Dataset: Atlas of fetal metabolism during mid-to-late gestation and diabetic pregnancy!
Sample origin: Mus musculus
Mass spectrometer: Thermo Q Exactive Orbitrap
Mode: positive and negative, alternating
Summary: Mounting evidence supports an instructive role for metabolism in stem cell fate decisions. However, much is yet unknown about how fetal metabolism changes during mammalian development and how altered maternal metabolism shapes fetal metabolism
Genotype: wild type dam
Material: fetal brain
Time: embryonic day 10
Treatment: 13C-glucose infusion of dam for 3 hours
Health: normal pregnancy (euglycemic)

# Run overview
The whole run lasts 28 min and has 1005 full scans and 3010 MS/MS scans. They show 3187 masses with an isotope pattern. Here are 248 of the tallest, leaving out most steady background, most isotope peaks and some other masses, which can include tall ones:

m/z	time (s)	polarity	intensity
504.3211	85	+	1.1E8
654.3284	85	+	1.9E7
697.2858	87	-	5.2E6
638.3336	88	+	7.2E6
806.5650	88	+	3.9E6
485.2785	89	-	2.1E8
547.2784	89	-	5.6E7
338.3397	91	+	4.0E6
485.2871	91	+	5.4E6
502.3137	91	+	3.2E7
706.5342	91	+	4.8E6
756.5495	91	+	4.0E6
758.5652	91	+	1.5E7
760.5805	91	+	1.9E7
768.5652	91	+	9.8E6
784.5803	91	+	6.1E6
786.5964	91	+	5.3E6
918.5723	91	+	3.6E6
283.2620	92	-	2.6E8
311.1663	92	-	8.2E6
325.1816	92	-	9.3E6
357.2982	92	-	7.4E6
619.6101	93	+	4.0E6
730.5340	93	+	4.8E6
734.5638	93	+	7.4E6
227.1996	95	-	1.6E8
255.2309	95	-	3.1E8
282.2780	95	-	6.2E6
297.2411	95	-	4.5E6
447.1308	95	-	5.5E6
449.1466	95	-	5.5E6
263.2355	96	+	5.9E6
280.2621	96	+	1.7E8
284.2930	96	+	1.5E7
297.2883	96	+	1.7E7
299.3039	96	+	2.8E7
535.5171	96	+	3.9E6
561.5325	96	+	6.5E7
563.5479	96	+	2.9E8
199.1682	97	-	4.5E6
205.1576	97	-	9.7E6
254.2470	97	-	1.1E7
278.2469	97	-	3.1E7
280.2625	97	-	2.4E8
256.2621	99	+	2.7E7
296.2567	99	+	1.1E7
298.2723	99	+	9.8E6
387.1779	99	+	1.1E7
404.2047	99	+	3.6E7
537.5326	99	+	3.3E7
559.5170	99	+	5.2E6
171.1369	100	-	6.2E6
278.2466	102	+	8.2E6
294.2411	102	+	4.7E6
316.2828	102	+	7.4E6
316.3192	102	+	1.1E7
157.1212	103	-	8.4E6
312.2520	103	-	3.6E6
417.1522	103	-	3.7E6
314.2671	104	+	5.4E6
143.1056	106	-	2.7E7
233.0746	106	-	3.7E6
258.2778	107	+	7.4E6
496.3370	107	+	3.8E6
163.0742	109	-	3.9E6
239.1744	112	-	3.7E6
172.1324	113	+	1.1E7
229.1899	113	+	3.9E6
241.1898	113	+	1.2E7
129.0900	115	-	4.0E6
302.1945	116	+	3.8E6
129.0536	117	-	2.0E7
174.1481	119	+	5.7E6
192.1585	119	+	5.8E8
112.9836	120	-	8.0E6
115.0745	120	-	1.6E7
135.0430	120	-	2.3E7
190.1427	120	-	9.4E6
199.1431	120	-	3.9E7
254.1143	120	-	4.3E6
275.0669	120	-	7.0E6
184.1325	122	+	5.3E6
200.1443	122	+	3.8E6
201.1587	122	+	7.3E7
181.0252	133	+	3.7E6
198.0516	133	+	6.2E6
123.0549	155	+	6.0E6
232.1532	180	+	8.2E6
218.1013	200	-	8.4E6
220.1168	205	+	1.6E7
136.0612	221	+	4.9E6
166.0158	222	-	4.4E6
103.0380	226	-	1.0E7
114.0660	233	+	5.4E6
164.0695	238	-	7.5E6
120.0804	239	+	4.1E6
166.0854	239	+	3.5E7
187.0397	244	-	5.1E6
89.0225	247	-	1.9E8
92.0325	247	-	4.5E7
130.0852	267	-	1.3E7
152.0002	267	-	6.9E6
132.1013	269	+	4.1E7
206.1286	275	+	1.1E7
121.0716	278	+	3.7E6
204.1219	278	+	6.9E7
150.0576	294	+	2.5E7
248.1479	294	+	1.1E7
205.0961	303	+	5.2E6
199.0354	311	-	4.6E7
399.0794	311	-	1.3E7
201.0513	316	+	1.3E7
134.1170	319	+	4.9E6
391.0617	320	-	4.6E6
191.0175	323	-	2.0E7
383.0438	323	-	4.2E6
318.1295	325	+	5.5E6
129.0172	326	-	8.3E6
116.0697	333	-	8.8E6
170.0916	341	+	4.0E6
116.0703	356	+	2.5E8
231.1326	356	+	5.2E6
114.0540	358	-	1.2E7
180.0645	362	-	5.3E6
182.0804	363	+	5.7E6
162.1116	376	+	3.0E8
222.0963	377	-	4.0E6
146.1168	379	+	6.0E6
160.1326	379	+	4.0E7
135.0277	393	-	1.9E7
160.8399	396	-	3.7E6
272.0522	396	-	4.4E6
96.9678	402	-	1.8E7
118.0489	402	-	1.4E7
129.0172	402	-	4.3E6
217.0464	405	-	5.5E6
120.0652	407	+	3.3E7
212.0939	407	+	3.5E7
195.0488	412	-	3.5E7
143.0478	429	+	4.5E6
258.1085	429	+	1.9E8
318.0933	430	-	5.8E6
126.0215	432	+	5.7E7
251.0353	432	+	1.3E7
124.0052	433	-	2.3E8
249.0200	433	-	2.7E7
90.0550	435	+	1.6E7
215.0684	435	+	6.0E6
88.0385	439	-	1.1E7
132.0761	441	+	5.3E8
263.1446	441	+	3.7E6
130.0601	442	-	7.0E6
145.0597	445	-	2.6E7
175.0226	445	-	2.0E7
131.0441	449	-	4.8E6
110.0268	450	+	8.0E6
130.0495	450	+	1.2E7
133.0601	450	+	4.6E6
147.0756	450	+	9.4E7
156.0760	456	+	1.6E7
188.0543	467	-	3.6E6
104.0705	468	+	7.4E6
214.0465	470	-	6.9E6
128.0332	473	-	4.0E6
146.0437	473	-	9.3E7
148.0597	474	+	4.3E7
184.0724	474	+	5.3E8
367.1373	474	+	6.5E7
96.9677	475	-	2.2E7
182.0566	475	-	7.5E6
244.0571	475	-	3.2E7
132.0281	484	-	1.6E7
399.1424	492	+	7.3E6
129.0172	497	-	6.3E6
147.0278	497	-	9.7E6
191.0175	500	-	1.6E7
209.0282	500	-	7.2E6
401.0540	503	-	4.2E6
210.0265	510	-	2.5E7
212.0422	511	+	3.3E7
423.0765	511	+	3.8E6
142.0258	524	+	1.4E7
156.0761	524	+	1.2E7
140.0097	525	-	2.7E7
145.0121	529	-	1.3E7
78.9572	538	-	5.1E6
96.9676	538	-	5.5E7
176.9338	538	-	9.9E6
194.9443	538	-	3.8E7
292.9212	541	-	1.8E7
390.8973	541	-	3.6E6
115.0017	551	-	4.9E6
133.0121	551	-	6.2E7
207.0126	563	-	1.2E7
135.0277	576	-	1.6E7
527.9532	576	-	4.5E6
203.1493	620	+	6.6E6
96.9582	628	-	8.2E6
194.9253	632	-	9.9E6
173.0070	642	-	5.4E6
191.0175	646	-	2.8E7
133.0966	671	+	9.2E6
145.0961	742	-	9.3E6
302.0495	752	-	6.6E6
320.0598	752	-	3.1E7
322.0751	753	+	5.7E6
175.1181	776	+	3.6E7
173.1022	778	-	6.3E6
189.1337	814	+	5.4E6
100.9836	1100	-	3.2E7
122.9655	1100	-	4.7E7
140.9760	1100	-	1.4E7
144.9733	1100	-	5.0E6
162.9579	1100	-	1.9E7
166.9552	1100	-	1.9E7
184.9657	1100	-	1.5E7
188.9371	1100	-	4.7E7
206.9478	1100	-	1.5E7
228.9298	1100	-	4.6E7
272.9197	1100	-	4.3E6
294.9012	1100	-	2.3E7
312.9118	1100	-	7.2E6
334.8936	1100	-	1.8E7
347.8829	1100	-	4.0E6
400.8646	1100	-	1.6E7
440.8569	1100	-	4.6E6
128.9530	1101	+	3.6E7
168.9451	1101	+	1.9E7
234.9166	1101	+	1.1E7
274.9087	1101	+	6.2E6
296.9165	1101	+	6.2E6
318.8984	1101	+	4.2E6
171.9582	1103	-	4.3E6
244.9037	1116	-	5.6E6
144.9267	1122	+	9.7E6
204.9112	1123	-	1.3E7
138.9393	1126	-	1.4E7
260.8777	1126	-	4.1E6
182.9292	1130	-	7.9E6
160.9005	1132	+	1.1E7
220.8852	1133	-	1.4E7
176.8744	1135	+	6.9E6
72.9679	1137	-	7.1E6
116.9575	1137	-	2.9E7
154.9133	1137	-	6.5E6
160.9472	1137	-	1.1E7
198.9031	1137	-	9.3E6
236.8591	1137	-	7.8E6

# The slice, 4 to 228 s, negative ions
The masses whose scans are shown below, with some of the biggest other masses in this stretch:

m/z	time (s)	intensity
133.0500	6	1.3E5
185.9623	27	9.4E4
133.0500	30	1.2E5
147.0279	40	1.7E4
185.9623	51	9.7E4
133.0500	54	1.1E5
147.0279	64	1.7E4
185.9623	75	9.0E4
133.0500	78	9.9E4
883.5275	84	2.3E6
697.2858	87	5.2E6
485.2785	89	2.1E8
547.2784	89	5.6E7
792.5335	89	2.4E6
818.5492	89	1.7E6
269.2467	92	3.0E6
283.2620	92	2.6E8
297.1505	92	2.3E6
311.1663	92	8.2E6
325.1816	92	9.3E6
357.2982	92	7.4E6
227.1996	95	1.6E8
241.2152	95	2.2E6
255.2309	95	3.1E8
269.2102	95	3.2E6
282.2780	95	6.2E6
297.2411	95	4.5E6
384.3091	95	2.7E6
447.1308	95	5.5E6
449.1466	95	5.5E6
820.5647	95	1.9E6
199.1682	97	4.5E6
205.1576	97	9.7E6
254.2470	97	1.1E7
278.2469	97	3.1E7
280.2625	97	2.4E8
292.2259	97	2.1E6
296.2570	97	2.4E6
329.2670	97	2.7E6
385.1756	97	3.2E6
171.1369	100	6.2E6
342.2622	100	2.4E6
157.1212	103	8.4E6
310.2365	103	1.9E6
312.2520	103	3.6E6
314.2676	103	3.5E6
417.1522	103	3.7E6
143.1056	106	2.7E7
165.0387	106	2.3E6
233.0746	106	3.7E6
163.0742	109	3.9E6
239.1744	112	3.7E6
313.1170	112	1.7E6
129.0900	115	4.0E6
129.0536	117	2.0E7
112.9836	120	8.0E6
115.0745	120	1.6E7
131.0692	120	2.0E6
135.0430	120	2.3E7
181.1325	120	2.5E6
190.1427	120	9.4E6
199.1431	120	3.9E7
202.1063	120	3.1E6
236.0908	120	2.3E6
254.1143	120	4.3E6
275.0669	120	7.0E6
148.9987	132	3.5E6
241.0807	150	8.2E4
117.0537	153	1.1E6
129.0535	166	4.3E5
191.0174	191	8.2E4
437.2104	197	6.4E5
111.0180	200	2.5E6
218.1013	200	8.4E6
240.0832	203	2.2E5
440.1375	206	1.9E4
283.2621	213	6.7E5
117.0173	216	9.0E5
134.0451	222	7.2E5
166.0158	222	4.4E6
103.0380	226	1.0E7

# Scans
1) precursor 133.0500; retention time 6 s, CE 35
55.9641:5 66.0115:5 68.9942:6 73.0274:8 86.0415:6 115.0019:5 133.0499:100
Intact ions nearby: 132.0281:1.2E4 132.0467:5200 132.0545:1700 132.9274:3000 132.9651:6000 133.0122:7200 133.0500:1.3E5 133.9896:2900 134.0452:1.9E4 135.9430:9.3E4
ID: Best ion formula, uncertain: C5H9O4-.

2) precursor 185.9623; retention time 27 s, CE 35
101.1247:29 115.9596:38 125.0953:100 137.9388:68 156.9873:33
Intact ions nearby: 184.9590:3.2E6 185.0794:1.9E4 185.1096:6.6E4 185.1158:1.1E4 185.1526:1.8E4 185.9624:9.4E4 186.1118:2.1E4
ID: Reads as inorganic or metal-containing ion. This scan alone may not settle the call.

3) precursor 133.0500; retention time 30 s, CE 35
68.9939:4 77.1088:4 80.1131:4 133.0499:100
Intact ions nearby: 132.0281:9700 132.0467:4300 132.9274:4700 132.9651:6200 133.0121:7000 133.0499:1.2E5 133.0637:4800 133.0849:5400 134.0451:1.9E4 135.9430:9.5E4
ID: Ion formula C5H9O4-; adduct and structure open.

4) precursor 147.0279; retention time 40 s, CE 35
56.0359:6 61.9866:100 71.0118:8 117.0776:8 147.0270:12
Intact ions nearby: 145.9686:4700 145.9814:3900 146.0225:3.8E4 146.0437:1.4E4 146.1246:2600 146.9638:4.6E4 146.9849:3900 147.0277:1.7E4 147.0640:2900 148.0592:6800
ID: Reads as inorganic or metal-containing ion. This scan alone may not settle the call. The spectrum may be mixed.

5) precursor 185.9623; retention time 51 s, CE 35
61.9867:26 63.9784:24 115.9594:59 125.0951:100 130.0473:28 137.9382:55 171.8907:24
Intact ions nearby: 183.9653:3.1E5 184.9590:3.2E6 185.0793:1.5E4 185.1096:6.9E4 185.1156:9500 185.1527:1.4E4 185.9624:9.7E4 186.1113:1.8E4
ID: Reads as inorganic or metal-containing ion. This scan alone may not settle the call.

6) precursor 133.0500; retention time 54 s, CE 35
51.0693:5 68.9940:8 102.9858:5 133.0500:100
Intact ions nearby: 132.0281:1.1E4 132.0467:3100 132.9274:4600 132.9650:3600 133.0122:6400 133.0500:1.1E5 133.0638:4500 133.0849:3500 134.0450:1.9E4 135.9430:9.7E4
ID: Best ion formula, uncertain: C5H9O4-.

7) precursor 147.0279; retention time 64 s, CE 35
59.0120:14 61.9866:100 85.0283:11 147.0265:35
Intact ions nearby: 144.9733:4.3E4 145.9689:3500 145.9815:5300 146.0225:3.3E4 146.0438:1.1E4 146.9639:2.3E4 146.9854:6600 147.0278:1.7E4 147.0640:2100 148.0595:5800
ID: Reads as inorganic or metal-containing ion. This scan alone may not settle the call. The spectrum may be mixed.

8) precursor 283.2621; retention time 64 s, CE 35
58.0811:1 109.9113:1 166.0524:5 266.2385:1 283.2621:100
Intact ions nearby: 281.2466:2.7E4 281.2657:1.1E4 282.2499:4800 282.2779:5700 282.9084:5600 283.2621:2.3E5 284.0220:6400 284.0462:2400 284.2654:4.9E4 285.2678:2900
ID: Best ion formula, uncertain: C18H35O2-.

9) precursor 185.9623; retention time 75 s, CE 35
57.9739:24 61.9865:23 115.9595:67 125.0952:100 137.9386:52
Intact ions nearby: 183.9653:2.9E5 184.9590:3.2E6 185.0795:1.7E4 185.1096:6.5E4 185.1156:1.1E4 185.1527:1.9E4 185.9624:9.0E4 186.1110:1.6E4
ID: Reads as inorganic or metal-containing ion.

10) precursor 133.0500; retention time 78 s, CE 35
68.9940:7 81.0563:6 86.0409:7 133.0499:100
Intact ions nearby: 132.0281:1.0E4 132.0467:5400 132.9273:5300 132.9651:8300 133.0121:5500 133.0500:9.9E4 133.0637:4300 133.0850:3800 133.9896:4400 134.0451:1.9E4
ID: Ion formula C5H9O4-; adduct and structure open.

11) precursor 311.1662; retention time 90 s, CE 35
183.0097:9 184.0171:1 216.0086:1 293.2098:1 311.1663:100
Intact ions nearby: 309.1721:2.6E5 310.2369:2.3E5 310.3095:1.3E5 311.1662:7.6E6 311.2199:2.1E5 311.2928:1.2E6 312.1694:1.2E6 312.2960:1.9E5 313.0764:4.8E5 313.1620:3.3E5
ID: Ion formula C17H27O3S-; adduct and structure open. This scan alone may not settle the call.

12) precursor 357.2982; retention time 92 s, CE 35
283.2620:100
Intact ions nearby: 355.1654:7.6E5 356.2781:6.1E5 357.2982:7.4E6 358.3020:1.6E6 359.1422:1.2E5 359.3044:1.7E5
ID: Ion formula C21H41O4-; adduct and structure open. This scan alone may not settle the call.

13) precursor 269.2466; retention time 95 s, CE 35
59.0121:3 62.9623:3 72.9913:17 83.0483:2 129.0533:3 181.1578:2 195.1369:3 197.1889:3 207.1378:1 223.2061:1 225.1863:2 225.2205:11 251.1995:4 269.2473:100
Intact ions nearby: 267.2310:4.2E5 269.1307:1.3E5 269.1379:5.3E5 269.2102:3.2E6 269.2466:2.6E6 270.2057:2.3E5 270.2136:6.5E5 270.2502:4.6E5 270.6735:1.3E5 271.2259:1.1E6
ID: Best ion formula, uncertain: C17H33O2-. The spectrum may be mixed.

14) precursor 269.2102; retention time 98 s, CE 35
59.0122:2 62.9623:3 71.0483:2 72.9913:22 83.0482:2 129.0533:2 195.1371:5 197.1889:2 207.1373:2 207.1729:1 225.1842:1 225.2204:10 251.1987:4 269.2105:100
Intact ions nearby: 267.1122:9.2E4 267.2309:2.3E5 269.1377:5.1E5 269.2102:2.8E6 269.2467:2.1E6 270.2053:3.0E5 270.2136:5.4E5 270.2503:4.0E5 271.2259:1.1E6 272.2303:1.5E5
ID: Best ion formula, uncertain: C16H29O3-.

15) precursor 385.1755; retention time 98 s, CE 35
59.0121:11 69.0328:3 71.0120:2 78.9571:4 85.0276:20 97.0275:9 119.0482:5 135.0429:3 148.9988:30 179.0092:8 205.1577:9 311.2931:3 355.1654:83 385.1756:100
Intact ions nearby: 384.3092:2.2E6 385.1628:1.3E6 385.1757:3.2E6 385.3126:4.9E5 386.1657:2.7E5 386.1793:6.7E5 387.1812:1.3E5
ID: Reads as metal adduct ion.

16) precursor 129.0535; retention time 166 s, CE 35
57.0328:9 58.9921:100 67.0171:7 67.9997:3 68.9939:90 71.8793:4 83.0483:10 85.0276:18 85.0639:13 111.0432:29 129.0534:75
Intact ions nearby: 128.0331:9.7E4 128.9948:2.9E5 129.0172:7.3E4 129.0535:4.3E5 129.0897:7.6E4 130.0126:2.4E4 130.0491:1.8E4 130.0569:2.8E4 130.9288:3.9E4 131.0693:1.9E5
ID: Unknown. The spectrum may be mixed.

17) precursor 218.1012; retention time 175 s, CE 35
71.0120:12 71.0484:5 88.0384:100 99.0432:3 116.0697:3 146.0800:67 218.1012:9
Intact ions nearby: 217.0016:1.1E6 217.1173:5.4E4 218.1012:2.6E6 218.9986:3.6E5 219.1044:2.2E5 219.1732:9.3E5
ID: C9H17NO5, seen as [M-H]-; assigned to pantothenic acid, CC(C)(CO)C(O)C(=O)NCCC(=O)O.

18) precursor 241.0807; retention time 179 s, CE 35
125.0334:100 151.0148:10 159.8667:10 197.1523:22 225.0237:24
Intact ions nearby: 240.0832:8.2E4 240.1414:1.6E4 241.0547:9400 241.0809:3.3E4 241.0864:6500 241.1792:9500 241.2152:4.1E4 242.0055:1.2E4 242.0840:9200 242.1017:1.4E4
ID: Likely Thymidine, Cc1cn(C2CC(O)C(CO)O2)c(=O)[nH]c1=O (C10H14N2O5, [M-H]-). Class: Pyrimidine nucleosides. The spectrum may be mixed.
Ranked candidates for C10H14N2O5 [M-H]-:
  Thymidine, Cc1cn(C2CC(O)C(CO)O2)c(=O)[nH]c1=O 0.72
  other 0.28

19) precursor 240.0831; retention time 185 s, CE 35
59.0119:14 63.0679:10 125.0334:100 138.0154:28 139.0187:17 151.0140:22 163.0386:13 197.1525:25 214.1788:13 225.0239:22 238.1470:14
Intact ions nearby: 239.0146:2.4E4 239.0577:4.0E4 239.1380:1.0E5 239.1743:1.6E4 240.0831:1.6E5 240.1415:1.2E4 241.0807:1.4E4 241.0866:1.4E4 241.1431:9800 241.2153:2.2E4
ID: Comes out with scan 17, and together they fit one molecule, C9H17NO5, as [M-H]- there and [M+Na-2H]- here. That would make the ion C9H15NNaO5-.

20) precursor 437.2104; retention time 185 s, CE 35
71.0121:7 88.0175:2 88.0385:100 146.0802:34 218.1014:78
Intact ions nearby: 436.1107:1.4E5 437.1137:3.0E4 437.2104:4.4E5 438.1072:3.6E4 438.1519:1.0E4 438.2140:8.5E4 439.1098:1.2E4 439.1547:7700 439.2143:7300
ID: Elutes with scan 17, and together they fit one molecule, C9H17NO5, as [M-H]- there and [2M-H]- here. That would make the ion C18H33N2O10-.

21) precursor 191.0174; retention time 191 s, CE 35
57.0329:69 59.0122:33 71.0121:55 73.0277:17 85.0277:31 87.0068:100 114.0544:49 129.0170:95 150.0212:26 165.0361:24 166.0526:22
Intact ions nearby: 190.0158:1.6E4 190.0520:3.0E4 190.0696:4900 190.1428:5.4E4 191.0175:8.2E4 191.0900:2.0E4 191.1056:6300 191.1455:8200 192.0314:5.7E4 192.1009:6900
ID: Ion formula C6H7O7-; adduct and structure open. Much of the strong signal is not assigned to this ion.

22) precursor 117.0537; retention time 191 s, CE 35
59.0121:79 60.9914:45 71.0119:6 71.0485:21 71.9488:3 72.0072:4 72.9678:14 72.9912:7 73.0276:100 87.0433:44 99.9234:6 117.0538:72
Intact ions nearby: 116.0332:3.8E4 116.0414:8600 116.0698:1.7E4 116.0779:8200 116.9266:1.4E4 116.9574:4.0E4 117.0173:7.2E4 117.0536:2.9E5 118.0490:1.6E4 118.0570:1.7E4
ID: Losses from the precursor: CH2O to 87.0433, CH2O2 to 71.0485, C4H8 to 60.9914.

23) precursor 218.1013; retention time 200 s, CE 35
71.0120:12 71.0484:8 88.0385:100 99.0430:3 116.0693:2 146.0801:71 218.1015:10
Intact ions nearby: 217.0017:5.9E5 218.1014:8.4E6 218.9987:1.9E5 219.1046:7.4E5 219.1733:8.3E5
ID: C9H17NO5, seen as [M-H]-; assigned to pantothenic acid, CC(C)(CO)C(O)C(=O)NCCC(=O)O.

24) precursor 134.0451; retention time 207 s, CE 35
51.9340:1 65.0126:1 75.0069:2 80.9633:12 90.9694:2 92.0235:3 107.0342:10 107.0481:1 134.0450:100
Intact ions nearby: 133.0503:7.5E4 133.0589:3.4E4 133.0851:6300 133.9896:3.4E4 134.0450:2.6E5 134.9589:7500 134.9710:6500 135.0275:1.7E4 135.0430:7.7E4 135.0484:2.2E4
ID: Losses from the precursor: HCN to 107.0342. By mass alone: 107.0342 C3H7O4-.

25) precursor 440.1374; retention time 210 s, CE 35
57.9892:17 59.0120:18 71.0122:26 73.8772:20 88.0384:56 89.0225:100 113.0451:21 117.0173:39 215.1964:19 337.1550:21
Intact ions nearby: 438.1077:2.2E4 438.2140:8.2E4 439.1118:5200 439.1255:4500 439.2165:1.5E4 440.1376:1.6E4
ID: No confident match or formula.

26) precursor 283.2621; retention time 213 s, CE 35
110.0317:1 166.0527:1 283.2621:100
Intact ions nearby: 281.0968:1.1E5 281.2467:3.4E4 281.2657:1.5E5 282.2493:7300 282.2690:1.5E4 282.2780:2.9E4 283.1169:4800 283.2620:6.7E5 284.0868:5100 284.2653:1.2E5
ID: Ion formula C18H35O2-; adduct and structure open. This scan alone may not settle the call.

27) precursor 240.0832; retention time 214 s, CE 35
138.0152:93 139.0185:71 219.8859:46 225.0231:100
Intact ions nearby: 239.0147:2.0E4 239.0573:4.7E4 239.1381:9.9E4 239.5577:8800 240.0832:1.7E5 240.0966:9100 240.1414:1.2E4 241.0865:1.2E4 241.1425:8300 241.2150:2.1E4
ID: This mass peaks at the same time as that of scan 17, and together they fit one molecule, C9H17NO5, as [M-H]- there and [M+Na-2H]- here. That would make the ion C9H15NNaO5-.

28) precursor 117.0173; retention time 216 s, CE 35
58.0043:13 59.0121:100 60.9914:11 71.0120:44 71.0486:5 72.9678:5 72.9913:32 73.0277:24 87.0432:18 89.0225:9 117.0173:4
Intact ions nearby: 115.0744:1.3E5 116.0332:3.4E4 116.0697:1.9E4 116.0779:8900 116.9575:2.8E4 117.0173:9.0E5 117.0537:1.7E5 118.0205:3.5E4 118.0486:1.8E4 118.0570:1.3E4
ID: Losses from the precursor: CO2 to 73.0277, CH2O2 to 71.0120.

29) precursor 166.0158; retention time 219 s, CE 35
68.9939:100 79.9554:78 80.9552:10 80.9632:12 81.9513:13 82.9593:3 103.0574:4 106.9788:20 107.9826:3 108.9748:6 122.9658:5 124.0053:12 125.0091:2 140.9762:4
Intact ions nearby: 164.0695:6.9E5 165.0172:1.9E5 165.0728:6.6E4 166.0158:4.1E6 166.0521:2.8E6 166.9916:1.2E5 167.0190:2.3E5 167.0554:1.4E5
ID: Reads as inorganic or metal-containing ion.

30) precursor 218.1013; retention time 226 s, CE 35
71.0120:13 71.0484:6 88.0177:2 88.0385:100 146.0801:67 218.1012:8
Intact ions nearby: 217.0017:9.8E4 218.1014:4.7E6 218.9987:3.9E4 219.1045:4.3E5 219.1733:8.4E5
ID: C9H17NO5, seen as [M-H]-; assigned to pantothenic acid, CC(C)(CO)C(O)C(=O)NCCC(=O)O.

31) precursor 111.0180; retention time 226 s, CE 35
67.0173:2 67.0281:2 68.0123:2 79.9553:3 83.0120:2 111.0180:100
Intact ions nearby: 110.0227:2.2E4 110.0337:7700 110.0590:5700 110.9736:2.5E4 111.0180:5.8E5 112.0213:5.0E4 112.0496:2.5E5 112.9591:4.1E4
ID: Reads as inorganic or metal-containing ion. This scan alone may not settle the call.

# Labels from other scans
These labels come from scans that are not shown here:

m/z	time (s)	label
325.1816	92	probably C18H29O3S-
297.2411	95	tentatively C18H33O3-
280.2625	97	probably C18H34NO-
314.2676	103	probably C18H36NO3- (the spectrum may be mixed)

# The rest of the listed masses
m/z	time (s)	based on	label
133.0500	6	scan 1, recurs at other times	tentatively C5H9O4- (perhaps background, or a peak's tail)
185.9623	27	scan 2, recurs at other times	probably an inorganic or metal-containing ion (perhaps background, or a peak's tail)
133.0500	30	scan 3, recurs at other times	probably C5H9O4- (perhaps background, or a peak's tail)
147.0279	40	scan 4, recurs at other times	probably an inorganic or metal-containing ion (perhaps background, or a peak's tail)
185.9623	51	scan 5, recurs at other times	probably an inorganic or metal-containing ion (perhaps background, or a peak's tail)
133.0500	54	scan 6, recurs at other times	tentatively C5H9O4- (perhaps background, or a peak's tail)
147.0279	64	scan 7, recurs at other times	probably an inorganic or metal-containing ion (perhaps background, or a peak's tail)
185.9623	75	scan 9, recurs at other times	probably an inorganic or metal-containing ion (perhaps background, or a peak's tail)
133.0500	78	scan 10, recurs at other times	probably C5H9O4- (perhaps background, or a peak's tail)
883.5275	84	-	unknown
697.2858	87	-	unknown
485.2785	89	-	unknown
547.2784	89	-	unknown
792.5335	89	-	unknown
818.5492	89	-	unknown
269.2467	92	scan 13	tentatively C17H33O2- (the spectrum may be mixed)
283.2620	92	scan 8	tentatively C18H35O2-
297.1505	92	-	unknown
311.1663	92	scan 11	probably C17H27O3S-
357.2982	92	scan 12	probably C21H41O4-
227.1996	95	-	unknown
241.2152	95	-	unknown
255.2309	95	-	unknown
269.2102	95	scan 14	tentatively C16H29O3-
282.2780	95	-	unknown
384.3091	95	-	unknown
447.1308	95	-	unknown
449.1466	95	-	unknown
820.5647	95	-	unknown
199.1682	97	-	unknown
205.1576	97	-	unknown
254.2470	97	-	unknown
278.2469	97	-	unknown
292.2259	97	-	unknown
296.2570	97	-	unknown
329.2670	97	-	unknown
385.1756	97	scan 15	probably a metal adduct ion
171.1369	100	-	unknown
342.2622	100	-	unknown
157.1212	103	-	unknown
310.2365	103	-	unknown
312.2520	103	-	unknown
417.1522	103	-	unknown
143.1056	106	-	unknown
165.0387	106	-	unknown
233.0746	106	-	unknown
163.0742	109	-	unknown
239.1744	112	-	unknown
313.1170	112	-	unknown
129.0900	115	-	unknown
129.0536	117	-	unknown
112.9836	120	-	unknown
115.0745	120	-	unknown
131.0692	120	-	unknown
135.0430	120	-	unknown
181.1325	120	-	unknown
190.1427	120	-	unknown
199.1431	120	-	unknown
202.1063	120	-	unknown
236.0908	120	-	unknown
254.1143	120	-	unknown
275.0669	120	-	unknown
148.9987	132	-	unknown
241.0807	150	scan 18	likely Thymidine, C10H14N2O5 [M-H]- (the spectrum may be mixed)
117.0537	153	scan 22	unknown
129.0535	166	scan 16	unknown
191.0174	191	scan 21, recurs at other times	probably C6H7O7- (the spectrum may be mixed) (perhaps background, or a peak's tail)
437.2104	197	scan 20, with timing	probably [2M-H]- of the molecule that gives 218.1013 (likely pantothenic acid)
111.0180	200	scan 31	probably an inorganic or metal-containing ion
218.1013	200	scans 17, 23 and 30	likely pantothenic acid, C9H17NO5 [M-H]-
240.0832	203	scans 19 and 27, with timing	probably [M+Na-2H]- of the molecule that gives 218.1013 (likely pantothenic acid)
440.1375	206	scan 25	unknown
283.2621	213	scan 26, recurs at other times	probably C18H35O2- (perhaps background, or a peak's tail)
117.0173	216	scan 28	unknown
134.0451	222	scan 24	unknown
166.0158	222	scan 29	probably an inorganic or metal-containing ion
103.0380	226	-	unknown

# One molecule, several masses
- At 200 s, 3 masses probably come from one molecule, likely pantothenic acid (C9H17NO5): 218.1013 [M-H]-, 240.0832 [M+Na-2H]- and 437.2104 [2M-H]-.